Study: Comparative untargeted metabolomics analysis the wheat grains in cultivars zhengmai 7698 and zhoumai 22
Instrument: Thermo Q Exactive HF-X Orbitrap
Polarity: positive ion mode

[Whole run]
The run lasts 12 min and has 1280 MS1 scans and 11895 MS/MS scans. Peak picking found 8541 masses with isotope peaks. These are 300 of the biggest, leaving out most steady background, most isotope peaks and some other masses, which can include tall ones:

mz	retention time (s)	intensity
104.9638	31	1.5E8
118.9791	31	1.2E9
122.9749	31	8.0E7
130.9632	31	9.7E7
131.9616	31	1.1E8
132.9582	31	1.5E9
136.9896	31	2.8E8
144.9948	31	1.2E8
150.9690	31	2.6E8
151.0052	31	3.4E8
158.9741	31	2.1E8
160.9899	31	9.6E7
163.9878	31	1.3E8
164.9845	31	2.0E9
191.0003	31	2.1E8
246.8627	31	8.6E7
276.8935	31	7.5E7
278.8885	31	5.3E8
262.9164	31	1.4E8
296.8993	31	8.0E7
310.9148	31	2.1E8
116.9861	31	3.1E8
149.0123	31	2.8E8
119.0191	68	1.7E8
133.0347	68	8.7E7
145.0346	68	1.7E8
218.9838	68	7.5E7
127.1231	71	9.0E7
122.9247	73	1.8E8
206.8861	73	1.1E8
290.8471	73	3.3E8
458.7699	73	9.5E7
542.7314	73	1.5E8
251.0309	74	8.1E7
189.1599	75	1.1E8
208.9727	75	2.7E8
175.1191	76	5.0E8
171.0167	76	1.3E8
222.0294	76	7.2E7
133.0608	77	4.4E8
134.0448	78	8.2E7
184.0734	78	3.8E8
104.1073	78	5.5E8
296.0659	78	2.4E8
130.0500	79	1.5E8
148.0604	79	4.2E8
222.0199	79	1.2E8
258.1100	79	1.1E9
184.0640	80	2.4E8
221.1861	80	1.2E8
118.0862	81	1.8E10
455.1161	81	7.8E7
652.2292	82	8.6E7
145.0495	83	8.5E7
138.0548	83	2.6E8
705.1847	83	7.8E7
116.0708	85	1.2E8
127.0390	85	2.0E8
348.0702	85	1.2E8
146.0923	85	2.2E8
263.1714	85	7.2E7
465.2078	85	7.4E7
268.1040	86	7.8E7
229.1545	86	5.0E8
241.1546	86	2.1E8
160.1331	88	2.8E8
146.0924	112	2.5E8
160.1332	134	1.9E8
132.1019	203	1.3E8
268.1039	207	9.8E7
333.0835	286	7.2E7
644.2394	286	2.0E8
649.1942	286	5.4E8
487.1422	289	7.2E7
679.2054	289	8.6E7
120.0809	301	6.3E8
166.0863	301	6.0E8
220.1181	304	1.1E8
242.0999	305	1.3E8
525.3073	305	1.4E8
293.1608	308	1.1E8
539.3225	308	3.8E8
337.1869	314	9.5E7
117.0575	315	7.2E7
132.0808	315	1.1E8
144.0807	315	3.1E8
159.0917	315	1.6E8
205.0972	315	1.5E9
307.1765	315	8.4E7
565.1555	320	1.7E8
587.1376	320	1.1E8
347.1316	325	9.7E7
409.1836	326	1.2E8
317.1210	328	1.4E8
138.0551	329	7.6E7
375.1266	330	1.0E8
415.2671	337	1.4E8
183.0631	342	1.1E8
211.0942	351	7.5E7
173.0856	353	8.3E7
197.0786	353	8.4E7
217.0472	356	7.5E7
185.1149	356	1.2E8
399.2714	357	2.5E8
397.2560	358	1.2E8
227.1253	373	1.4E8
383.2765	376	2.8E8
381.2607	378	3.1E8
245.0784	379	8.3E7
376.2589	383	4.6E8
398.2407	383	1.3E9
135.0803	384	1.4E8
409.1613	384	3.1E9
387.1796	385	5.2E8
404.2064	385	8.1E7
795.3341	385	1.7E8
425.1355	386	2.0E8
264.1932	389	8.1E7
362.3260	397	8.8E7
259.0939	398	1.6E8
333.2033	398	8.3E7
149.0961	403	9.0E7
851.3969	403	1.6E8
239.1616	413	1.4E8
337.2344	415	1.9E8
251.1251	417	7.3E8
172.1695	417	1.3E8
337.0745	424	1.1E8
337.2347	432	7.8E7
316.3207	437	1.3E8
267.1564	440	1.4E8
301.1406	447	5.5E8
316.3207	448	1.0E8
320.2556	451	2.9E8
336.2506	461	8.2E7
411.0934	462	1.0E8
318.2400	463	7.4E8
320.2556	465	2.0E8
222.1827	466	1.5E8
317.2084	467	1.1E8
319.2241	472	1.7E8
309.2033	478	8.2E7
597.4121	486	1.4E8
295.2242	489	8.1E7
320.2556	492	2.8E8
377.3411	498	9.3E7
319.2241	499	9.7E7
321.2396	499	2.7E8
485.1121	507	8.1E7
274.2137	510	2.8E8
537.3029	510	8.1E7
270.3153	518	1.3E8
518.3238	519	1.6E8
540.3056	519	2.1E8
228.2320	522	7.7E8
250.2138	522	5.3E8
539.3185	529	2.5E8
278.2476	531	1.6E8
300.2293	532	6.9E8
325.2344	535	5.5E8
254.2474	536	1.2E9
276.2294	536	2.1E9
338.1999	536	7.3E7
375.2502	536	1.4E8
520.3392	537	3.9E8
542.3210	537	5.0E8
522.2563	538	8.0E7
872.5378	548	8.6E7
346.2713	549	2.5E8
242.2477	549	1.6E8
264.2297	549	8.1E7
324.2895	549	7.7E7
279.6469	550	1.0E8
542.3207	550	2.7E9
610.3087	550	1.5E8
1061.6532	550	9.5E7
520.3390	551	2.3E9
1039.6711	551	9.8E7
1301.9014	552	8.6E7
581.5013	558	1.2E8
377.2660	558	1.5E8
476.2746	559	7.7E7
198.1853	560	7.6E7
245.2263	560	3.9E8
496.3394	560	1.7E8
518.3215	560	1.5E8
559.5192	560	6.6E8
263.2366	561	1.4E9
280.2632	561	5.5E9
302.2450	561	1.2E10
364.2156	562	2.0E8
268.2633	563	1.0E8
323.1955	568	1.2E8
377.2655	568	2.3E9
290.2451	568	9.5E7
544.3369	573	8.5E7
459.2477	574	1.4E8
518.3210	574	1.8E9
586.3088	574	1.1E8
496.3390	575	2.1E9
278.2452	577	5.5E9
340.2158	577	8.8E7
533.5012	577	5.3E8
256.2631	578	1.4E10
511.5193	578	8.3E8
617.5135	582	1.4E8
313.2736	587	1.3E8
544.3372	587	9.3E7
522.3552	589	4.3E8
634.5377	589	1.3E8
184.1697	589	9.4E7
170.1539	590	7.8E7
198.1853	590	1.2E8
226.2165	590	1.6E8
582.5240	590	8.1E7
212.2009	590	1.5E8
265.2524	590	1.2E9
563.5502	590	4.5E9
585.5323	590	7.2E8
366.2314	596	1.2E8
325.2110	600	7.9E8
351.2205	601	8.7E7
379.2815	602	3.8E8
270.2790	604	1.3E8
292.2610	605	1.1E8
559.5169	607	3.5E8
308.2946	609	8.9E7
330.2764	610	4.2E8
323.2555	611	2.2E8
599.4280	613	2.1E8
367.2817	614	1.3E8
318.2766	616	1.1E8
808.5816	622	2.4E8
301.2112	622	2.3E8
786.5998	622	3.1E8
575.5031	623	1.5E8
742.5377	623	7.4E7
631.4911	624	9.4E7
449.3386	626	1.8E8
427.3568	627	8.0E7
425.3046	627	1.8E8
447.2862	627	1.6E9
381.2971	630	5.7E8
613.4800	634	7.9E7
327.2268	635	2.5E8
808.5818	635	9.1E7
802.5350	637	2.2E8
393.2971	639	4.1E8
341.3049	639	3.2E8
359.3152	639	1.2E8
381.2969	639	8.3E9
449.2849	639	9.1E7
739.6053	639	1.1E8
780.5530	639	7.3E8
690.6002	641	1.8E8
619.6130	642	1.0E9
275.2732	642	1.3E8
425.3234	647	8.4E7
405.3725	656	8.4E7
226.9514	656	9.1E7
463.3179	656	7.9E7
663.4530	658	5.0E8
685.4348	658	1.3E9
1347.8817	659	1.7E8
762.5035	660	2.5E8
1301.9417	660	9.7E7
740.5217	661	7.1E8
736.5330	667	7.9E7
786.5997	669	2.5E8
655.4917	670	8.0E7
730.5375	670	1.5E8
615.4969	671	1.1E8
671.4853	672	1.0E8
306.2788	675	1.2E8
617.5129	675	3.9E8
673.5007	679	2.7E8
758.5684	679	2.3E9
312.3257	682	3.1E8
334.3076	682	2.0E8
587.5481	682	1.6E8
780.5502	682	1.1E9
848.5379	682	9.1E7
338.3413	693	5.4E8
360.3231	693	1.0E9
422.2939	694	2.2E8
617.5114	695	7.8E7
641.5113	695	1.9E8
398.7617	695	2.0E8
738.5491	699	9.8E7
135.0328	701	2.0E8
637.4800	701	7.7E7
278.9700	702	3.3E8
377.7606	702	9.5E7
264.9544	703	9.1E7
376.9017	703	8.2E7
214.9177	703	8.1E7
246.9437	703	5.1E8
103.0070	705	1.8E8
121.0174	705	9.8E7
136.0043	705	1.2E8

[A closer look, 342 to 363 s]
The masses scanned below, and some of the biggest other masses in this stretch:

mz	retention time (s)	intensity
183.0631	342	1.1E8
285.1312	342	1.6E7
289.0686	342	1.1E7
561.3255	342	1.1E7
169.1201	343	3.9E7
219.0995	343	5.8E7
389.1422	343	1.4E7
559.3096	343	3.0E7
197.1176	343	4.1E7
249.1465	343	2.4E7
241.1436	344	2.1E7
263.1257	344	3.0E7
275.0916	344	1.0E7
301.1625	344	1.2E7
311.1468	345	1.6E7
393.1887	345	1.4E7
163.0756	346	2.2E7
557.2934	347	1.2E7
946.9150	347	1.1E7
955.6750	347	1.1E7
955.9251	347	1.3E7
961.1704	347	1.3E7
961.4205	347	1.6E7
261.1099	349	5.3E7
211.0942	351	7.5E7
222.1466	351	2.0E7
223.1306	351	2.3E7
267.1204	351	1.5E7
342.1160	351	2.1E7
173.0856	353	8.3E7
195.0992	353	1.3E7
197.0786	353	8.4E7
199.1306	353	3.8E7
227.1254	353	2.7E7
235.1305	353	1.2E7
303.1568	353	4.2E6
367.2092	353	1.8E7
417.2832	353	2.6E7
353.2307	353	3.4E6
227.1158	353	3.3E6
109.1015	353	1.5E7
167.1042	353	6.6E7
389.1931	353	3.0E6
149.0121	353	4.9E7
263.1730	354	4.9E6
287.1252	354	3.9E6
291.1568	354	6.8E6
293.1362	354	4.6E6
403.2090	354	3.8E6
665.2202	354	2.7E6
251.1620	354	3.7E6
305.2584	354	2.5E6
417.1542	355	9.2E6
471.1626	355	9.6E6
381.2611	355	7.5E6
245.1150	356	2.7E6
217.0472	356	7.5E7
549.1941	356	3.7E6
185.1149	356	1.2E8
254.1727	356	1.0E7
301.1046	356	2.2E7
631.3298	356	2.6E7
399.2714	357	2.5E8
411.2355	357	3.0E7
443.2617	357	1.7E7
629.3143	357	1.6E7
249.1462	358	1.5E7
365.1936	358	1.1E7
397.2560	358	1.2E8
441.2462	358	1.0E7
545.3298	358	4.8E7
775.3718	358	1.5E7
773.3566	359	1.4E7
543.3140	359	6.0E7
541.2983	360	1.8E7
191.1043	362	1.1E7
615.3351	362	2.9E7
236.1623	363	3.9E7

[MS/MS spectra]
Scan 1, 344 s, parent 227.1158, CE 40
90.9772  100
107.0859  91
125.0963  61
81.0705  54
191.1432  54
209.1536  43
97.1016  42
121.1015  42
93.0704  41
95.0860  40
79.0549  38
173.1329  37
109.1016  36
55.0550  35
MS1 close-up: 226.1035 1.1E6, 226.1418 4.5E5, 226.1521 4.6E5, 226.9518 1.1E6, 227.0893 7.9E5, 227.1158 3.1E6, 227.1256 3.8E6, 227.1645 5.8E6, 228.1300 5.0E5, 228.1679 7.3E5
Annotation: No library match. No formula scored well. By mass alone: 125.0963 C8H13O+, 121.1015 C9H13+, 109.1016 C8H13+, 107.0859 C8H11+, 97.1016 C7H13+, 95.0860 C7H11+, 93.0704 C7H9+, 81.0705 C6H9+, 79.0549 C6H7+, 55.0550 C4H7+. The spectrum may be mixed.

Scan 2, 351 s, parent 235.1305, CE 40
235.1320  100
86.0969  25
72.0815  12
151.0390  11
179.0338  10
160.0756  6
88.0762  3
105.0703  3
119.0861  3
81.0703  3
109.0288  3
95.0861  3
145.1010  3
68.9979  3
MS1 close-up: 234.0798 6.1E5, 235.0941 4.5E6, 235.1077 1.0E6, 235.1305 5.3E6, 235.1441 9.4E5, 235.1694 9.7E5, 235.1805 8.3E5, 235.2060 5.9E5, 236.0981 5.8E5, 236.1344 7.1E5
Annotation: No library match. No formula scored well. By mass alone: 95.0861 C7H11+, 88.0762 C4H10NO+, 86.0969 C5H12N+, 81.0703 C6H9+, 72.0815 C4H10N+. The spectrum may be mixed.

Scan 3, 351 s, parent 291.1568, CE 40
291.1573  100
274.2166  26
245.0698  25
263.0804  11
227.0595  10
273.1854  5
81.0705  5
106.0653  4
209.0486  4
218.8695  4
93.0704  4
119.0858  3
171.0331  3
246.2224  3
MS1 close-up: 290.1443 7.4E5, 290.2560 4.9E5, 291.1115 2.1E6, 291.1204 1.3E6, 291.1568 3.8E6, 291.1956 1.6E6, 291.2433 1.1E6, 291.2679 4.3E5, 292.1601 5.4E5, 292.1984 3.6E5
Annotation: Ion C15H24NaO4+, likely [M+Na]+ of C15H24O4; structure open. The spectrum may be mixed.

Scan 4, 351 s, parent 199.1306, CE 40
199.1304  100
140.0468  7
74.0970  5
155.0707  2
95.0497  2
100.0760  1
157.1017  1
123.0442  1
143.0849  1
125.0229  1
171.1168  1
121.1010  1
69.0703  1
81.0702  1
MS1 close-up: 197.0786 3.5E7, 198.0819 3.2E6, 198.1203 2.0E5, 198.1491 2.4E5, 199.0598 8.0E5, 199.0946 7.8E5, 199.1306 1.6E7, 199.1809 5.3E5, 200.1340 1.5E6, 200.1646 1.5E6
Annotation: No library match. No formula scored well. By mass alone: 74.0970 C4H12N+.

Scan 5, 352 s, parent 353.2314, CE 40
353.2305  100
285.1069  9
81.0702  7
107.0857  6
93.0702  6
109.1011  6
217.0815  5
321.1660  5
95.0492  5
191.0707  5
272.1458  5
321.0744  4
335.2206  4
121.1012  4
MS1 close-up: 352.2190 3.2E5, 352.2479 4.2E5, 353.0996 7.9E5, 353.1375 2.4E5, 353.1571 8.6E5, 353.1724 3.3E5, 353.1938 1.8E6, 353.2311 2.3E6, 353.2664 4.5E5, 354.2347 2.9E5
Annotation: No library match. No formula scored well. Neutral losses: H2O to 335.2206. By mass alone: 121.1012 C9H13+, 109.1011 C8H13+, 107.0857 C8H11+, 93.0702 C7H9+, 81.0702 C6H9+. The spectrum may be mixed.

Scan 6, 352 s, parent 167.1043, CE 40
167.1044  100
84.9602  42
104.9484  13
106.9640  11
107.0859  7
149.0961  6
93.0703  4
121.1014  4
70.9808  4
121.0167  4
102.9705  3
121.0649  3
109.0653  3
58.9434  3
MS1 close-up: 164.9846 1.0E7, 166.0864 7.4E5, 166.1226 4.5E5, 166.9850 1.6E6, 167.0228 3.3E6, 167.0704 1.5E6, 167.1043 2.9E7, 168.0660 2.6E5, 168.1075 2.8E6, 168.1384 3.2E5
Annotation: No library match. No formula scored well. By mass alone: 109.0653 C7H9O+, 93.0703 C7H9+.

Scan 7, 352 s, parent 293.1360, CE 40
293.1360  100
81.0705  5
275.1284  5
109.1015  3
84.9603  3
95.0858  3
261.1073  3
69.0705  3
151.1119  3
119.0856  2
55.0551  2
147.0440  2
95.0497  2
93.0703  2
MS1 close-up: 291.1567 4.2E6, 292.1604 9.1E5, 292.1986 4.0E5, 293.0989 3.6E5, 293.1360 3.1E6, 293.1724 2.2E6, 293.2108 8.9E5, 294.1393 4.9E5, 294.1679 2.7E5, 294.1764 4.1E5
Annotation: Ion C14H22NaO5+, likely [M+Na]+ of C14H22O5; structure open.
Peak formulas, by exact mass: 55.0551: C4H7+; 69.0705: C5H9+; 81.0705: C6H9+; 93.0703: C7H9+; 95.0497: C6H7O+; 95.0858: C7H11+; 109.1015: C8H13+; 119.0856: C9H11+; 147.0440: C9H7O2+; 151.1119: C10H15O+; 293.1360: C14H22NaO5+ precursor

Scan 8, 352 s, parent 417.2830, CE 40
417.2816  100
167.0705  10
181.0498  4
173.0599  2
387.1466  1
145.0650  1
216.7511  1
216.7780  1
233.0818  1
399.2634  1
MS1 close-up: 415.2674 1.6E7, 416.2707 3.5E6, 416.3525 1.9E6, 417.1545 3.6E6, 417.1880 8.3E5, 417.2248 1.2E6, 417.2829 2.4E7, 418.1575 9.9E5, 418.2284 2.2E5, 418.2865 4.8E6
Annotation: Best ion formula, uncertain: C20H42NaO7+. This ion alone may not settle the call.
Peak formulas, by exact mass: 145.0650: C10H9O+; 167.0705: C9H11O3+; 417.2816: C20H42NaO7+ precursor

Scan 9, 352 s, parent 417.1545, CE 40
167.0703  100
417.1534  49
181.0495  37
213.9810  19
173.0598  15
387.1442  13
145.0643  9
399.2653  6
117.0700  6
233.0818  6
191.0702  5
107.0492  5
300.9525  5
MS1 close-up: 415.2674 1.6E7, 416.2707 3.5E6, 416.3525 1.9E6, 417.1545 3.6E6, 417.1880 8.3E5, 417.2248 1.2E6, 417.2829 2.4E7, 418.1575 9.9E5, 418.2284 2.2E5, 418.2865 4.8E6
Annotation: The ion is C22H25O8+. Class: Furanoid lignans.
Ranked candidates for C22H26O9 [M+H-H2O]+: Ciwujiatone, COc1cc(C(=O)C2COC(c3cc(OC)c(O)c(OC)c3)C2CO)cc(OC)c1O: 34%; not listed: 66%
Peak formulas, by exact mass: 107.0492: C7H7O+; 117.0700: C9H9+; 145.0643: C10H9O+; 167.0703: C9H11O3+; 173.0598: C11H9O2+; 181.0495: C9H9O4+; 191.0702: C11H11O3+; 233.0818: C13H13O4+; 387.1442: C21H23O7+; 417.1534: C22H25O8+ precursor

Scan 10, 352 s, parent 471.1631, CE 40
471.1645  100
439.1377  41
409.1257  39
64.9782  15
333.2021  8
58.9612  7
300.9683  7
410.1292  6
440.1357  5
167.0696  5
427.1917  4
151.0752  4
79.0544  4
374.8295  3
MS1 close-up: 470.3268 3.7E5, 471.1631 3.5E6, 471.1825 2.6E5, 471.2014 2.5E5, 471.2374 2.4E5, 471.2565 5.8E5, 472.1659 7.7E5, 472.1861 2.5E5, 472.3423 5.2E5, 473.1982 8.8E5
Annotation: Ion C23H28NaO9+, likely [M+Na]+ of C23H28O9; structure open. A better scan would help confirm this.
Peak formulas, by exact mass: 79.0544: C6H7+; 151.0752: C9H11O2+; 409.1257: C21H22NaO7+; 439.1377: C22H24NaO8+; 471.1645: C23H28NaO9+ precursor

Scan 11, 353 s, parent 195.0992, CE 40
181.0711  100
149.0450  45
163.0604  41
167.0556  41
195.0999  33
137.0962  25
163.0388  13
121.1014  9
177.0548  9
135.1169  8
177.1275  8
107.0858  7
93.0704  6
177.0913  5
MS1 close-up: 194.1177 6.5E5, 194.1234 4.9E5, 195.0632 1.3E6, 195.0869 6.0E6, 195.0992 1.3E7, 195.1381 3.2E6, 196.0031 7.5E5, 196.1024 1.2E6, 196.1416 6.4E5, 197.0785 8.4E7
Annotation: Best ion formula, uncertain: C9H16NaO3+. Possibly formed in the source. Much of the strong signal is not assigned to this ion.

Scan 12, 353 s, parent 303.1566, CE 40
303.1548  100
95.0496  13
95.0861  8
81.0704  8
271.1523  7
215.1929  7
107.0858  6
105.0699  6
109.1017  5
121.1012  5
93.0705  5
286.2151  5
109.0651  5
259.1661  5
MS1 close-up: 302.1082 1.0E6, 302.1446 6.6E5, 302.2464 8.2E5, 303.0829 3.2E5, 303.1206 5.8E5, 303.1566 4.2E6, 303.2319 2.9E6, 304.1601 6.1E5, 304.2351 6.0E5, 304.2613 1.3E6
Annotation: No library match. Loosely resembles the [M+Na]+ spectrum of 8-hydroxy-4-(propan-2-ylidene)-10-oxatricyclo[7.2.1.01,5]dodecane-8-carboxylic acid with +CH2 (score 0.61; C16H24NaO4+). No formula scored well. By mass alone: 121.1012 C9H13+, 109.1017 C8H13+, 109.0651 C7H9O+, 107.0858 C8H11+, 105.0699 C8H9+, 95.0861 C7H11+, 95.0496 C6H7O+, 93.0705 C7H9+, 81.0704 C6H9+. The spectrum may be mixed.

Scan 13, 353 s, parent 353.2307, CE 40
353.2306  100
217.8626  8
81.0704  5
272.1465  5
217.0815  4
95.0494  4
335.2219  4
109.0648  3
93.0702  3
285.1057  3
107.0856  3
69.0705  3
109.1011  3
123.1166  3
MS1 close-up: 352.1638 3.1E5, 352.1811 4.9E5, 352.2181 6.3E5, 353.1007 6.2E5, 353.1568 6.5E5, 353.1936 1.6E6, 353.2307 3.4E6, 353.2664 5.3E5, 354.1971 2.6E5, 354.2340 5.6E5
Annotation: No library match. No formula scored well. Neutral losses: H2O to 335.2219. By mass alone: 123.1166 C9H15+, 109.1011 C8H13+, 107.0856 C8H11+, 95.0494 C6H7O+, 93.0702 C7H9+, 81.0704 C6H9+, 69.0705 C5H9+.

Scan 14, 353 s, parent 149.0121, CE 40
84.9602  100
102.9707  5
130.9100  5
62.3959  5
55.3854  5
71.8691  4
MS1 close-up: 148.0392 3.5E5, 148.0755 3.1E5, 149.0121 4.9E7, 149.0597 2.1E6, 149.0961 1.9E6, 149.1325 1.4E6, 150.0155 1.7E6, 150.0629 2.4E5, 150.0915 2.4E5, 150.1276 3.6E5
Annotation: Reads as calcium adduct ion (CaC3H9O4+). A better scan would help confirm this.

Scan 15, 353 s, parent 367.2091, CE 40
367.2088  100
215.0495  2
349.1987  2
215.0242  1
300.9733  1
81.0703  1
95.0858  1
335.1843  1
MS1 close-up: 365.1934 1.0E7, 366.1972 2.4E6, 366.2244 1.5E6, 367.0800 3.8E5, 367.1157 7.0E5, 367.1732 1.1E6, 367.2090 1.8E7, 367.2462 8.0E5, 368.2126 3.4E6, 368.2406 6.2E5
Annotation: Ion C18H32NaO6+, likely [M+Na]+ of C18H32O6; structure open.

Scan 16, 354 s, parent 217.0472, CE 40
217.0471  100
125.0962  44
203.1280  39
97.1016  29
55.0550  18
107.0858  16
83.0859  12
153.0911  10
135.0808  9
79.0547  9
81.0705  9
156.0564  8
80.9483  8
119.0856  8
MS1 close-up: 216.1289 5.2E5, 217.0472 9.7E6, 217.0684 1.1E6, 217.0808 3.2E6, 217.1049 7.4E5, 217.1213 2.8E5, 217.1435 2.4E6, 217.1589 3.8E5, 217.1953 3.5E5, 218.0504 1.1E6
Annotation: Ion C10H10NaO4+, likely [M+Na]+ of C10H10O4; structure open.

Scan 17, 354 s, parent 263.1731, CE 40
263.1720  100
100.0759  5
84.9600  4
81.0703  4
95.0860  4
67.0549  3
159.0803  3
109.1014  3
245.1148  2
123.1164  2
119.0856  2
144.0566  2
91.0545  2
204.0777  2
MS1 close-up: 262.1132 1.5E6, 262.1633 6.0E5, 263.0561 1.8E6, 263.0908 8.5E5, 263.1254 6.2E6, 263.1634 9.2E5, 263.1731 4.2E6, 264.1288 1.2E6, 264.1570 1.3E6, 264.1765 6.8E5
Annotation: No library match. No formula scored well. By mass alone: 123.1164 C9H15+, 109.1014 C8H13+, 100.0759 C5H10NO+, 95.0860 C7H11+, 81.0703 C6H9+, 67.0549 C5H7+. The spectrum may be mixed.

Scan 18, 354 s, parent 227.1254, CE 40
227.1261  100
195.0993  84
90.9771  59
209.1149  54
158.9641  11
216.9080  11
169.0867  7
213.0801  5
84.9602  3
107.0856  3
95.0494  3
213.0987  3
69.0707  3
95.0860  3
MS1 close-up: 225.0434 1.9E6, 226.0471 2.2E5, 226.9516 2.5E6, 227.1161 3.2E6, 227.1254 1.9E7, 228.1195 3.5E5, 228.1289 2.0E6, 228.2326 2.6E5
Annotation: Ion C10H20NaO4+, likely [M+Na]+ of C10H20O4; structure open.
Peak formulas, by exact mass: 195.0993: C9H16NaO3+; 209.1149: C10H18NaO3+; 227.1261: C10H20NaO4+ precursor

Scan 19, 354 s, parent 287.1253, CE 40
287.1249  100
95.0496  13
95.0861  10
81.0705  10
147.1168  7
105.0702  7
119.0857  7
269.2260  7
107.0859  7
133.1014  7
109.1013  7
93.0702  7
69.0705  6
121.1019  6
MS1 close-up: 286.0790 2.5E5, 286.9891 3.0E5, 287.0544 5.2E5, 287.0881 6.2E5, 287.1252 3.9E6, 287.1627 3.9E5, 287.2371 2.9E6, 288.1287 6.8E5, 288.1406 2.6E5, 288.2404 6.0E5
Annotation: Ion C15H20NaO4+, likely [M+Na]+ of C15H20O4; structure open. The spectrum may be mixed.
Peak formulas, by exact mass: 69.0705: C5H9+; 81.0705: C6H9+; 93.0702: C7H9+; 95.0496: C6H7O+; 95.0861: C7H11+; 105.0702: C8H9+; 107.0859: C8H11+; 109.1013: C8H13+; 119.0857: C9H11+; 121.1019: C9H13+; 133.1014: C10H13+; 147.1168: C11H15+; 287.1249: C15H20NaO4+ precursor

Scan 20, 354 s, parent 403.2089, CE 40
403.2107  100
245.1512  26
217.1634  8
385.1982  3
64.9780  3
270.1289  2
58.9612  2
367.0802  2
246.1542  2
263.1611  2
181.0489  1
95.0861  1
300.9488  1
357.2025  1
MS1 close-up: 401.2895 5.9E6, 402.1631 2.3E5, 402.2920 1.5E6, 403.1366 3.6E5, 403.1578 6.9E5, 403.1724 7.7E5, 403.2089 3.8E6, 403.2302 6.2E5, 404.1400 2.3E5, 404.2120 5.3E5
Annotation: Best ion formula, uncertain: C21H32NaO6+. A better scan would help confirm this.
Peak formulas, by exact mass: 95.0861: C7H11+; 245.1512: C14H22NaO2+; 263.1611: C14H24NaO3+; 385.1982: C21H30NaO5+; 403.2107: C21H32NaO6+ precursor

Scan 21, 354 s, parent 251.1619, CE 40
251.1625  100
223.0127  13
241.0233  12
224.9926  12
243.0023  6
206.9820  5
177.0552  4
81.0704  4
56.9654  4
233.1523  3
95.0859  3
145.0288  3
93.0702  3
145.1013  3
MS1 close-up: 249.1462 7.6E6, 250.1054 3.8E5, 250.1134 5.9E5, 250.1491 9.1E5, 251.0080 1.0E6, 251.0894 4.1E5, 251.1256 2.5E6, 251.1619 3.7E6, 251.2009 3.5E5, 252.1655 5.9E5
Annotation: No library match. No formula scored well. By mass alone: 95.0859 C7H11+, 81.0704 C6H9+. The spectrum may be mixed.

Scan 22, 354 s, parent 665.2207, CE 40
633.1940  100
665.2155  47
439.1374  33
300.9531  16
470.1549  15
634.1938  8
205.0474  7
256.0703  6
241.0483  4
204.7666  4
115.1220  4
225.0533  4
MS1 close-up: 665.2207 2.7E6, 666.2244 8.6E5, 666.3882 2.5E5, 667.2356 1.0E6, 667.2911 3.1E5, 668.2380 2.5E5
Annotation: Ion C33H38NaO13+, likely [M+Na]+ of C33H38O13; structure open.
Peak formulas, by exact mass: 205.0474: C9H10NaO4+; 241.0483: C12H10NaO4+; 439.1374: C22H24NaO8+; 470.1549: C23H27NaO9+•; 633.1940: C32H34NaO12+; 665.2155: C33H38NaO13+ precursor

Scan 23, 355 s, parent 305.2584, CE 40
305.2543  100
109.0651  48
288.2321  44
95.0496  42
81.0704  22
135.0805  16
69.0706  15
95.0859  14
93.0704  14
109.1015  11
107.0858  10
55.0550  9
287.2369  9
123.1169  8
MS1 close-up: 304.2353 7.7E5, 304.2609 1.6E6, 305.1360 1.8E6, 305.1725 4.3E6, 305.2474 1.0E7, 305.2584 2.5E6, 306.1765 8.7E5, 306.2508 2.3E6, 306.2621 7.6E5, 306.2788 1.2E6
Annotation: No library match. Tentative formulas, best first: C19H33N2O+ 0.96. Top candidate: [M+H]+ of C19H32N2O. Under C19H33N2O+: peaks explained: 288.2321 C19H30NO+, 135.0805 C9H11O+, 123.1169 C9H15+, 109.1015 C8H13+, 109.0651 C7H9O+, 107.0858 C8H11+, 95.0859 C7H11+, 95.0496 C6H7O+, 93.0704 C7H9+, 81.0704 C6H9+, 69.0706 C5H9+, 55.0550 C4H7+. Neutral losses: NH3 to 288.2321. The spectrum may be mixed.

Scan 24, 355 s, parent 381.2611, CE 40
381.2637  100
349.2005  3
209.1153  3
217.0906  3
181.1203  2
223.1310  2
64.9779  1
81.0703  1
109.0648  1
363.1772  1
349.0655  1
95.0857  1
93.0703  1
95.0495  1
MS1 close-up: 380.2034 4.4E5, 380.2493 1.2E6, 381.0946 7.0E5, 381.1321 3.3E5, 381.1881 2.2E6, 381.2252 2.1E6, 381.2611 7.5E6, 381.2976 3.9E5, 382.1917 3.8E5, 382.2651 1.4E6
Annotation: The ion is C20H38NaO5+. This ion alone may not settle the call.
Peak formulas, by exact mass: 81.0703: C6H9+; 93.0703: C7H9+; 95.0495: C6H7O+; 95.0857: C7H11+; 109.0648: C7H9O+; 181.1203: C9H18NaO2+; 209.1153: C10H18NaO3+; 223.1310: C11H20NaO3+; 381.2637: C20H38NaO5+ precursor

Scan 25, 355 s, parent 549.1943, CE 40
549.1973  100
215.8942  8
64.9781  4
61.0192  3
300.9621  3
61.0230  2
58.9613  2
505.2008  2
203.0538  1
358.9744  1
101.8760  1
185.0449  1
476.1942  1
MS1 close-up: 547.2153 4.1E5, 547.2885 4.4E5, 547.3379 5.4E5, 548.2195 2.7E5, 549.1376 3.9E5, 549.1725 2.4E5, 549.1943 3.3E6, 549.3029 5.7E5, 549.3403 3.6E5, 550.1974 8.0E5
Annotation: Best ion formula, uncertain: C25H34NaO12+. A better scan would help confirm this.

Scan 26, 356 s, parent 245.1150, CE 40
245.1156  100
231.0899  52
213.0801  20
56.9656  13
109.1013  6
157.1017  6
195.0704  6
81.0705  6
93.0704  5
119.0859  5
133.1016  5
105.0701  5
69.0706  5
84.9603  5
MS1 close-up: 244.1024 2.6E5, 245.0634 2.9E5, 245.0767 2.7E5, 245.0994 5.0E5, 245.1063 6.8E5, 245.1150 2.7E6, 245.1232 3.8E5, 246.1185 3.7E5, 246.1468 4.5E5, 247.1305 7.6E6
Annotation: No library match. No formula scored well. By mass alone: 133.1016 C10H13+, 119.0859 C9H11+, 109.1013 C8H13+, 105.0701 C8H9+, 93.0704 C7H9+, 81.0705 C6H9+, 69.0706 C5H9+.

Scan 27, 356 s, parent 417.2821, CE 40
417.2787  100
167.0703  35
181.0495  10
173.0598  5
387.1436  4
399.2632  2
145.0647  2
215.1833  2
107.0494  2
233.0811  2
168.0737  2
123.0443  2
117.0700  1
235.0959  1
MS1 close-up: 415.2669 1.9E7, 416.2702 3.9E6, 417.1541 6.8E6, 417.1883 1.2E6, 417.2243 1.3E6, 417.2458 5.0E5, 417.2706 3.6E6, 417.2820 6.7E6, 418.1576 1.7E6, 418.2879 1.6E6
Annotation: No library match. No formula scored well. By mass alone: 107.0494 C7H7O+. The spectrum may be mixed.

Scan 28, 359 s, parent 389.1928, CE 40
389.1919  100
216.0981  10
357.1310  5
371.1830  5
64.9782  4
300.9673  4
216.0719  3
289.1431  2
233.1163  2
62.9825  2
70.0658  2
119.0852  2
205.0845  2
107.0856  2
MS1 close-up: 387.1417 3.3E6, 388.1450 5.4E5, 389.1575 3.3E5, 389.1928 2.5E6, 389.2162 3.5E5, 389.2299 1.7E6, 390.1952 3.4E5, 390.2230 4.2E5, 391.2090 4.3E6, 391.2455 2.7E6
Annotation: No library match. No formula scored well. Neutral losses: H2O to 371.1830. By mass alone: 119.0852 C9H11+, 107.0856 C8H11+, 70.0658 C4H8N+.

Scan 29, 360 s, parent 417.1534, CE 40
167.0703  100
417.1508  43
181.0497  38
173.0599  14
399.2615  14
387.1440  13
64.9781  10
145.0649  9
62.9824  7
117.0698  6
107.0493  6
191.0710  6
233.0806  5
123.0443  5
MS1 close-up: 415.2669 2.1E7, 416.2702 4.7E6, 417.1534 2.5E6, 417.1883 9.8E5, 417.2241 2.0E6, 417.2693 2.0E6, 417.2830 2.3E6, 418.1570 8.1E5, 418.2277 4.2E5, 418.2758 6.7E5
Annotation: The ion is C22H25O8+.
Ranked candidates for C22H26O9 [M+H-H2O]+: Ciwujiatone, COc1cc(C(=O)C2COC(c3cc(OC)c(O)c(OC)c3)C2CO)cc(OC)c1O: 34%; not listed: 66%
Peak formulas, by exact mass: 107.0493: C7H7O+; 117.0698: C9H9+; 123.0443: C7H7O2+; 145.0649: C10H9O+; 167.0703: C9H11O3+; 173.0599: C11H9O2+; 181.0497: C9H9O4+; 191.0710: C11H11O3+; 233.0806: C13H13O4+; 387.1440: C21H23O7+; 417.1508: C22H25O8+ precursor

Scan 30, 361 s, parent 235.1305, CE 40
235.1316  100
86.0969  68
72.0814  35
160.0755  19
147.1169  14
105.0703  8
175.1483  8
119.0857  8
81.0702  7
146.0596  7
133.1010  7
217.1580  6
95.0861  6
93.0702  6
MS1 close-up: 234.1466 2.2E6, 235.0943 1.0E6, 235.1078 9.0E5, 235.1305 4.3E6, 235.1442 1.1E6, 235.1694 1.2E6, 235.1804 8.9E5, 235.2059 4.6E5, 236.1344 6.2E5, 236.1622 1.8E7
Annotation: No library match. No formula scored well. By mass alone: 95.0861 C7H11+, 93.0702 C7H9+, 86.0969 C5H12N+, 81.0702 C6H9+, 72.0814 C4H10N+. The spectrum may be mixed.

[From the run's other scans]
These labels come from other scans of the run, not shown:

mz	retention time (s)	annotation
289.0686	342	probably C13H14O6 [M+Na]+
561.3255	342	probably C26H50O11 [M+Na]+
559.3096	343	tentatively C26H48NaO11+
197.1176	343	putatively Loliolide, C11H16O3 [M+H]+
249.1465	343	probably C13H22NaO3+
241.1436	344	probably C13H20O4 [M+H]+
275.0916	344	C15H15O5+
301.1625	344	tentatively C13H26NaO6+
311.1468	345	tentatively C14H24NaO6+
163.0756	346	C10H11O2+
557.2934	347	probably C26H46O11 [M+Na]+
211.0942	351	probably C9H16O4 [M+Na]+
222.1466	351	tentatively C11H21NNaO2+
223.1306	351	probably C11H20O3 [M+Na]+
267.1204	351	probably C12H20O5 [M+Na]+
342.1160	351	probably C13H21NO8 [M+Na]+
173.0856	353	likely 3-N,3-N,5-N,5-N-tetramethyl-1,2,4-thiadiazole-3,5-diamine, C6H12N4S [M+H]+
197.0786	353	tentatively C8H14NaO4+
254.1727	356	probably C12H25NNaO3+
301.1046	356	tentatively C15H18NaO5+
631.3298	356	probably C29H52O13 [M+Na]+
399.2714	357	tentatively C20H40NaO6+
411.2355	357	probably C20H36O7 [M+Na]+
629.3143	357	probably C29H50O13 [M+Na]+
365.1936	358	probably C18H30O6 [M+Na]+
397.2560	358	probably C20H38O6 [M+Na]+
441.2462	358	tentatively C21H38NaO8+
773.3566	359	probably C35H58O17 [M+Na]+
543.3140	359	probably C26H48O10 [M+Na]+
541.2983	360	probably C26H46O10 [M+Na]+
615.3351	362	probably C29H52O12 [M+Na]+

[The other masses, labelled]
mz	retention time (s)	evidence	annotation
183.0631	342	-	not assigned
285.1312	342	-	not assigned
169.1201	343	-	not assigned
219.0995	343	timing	probably [M+Na]+ of the molecule that gives 197.1176 (putatively Loliolide)
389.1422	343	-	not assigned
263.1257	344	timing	probably [M+Na]+ of the molecule that gives 241.1436 (C13H20O4)
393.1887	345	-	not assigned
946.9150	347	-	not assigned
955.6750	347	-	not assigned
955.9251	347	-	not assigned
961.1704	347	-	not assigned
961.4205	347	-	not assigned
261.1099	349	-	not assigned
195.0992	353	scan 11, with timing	C9H16NaO3+, probably an in-source fragment of the molecule that gives 227.1254 (C10H20O4)
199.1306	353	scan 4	not assigned
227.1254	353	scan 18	probably C10H20O4 [M+Na]+
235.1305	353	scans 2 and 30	not assigned
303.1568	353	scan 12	not assigned
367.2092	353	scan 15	probably C18H32O6 [M+Na]+
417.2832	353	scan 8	tentatively C20H42NaO7+
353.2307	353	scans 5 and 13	not assigned
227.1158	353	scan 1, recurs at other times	not assigned (perhaps background, or a peak's tail)
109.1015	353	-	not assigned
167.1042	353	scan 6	not assigned
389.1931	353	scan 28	not assigned
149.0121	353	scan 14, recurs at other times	probably a calcium adduct ion (perhaps background, or a peak's tail)
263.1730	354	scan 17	not assigned
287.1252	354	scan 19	probably C15H20O4 [M+Na]+ (the spectrum may be mixed)
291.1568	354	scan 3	probably C15H24O4 [M+Na]+ (the spectrum may be mixed)
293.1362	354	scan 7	probably C14H22O5 [M+Na]+
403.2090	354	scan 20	tentatively C21H32NaO6+
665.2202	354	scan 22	probably C33H38O13 [M+Na]+
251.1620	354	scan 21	not assigned
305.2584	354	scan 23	not assigned
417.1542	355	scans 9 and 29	C22H25O8+
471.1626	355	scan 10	probably C23H28O9 [M+Na]+
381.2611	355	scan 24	probably C20H38NaO5+
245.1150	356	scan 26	not assigned
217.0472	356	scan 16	probably C10H10O4 [M+Na]+
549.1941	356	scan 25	tentatively C25H34NaO12+
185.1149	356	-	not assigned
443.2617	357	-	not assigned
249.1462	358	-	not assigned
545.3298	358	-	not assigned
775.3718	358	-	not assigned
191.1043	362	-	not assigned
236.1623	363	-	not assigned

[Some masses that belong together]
- At 343 s, 2 masses probably come from one molecule, putatively Loliolide (C11H16O3): 197.1176 [M+H]+ and 219.0995 [M+Na]+.
- At 344 s, 2 masses probably come from one molecule, C13H20O4: 241.1436 [M+H]+ and 263.1257 [M+Na]+.
- At 353 s, 2 masses probably come from one molecule, C10H20O4: 227.1254 [M+Na]+ and 195.0992 fragment.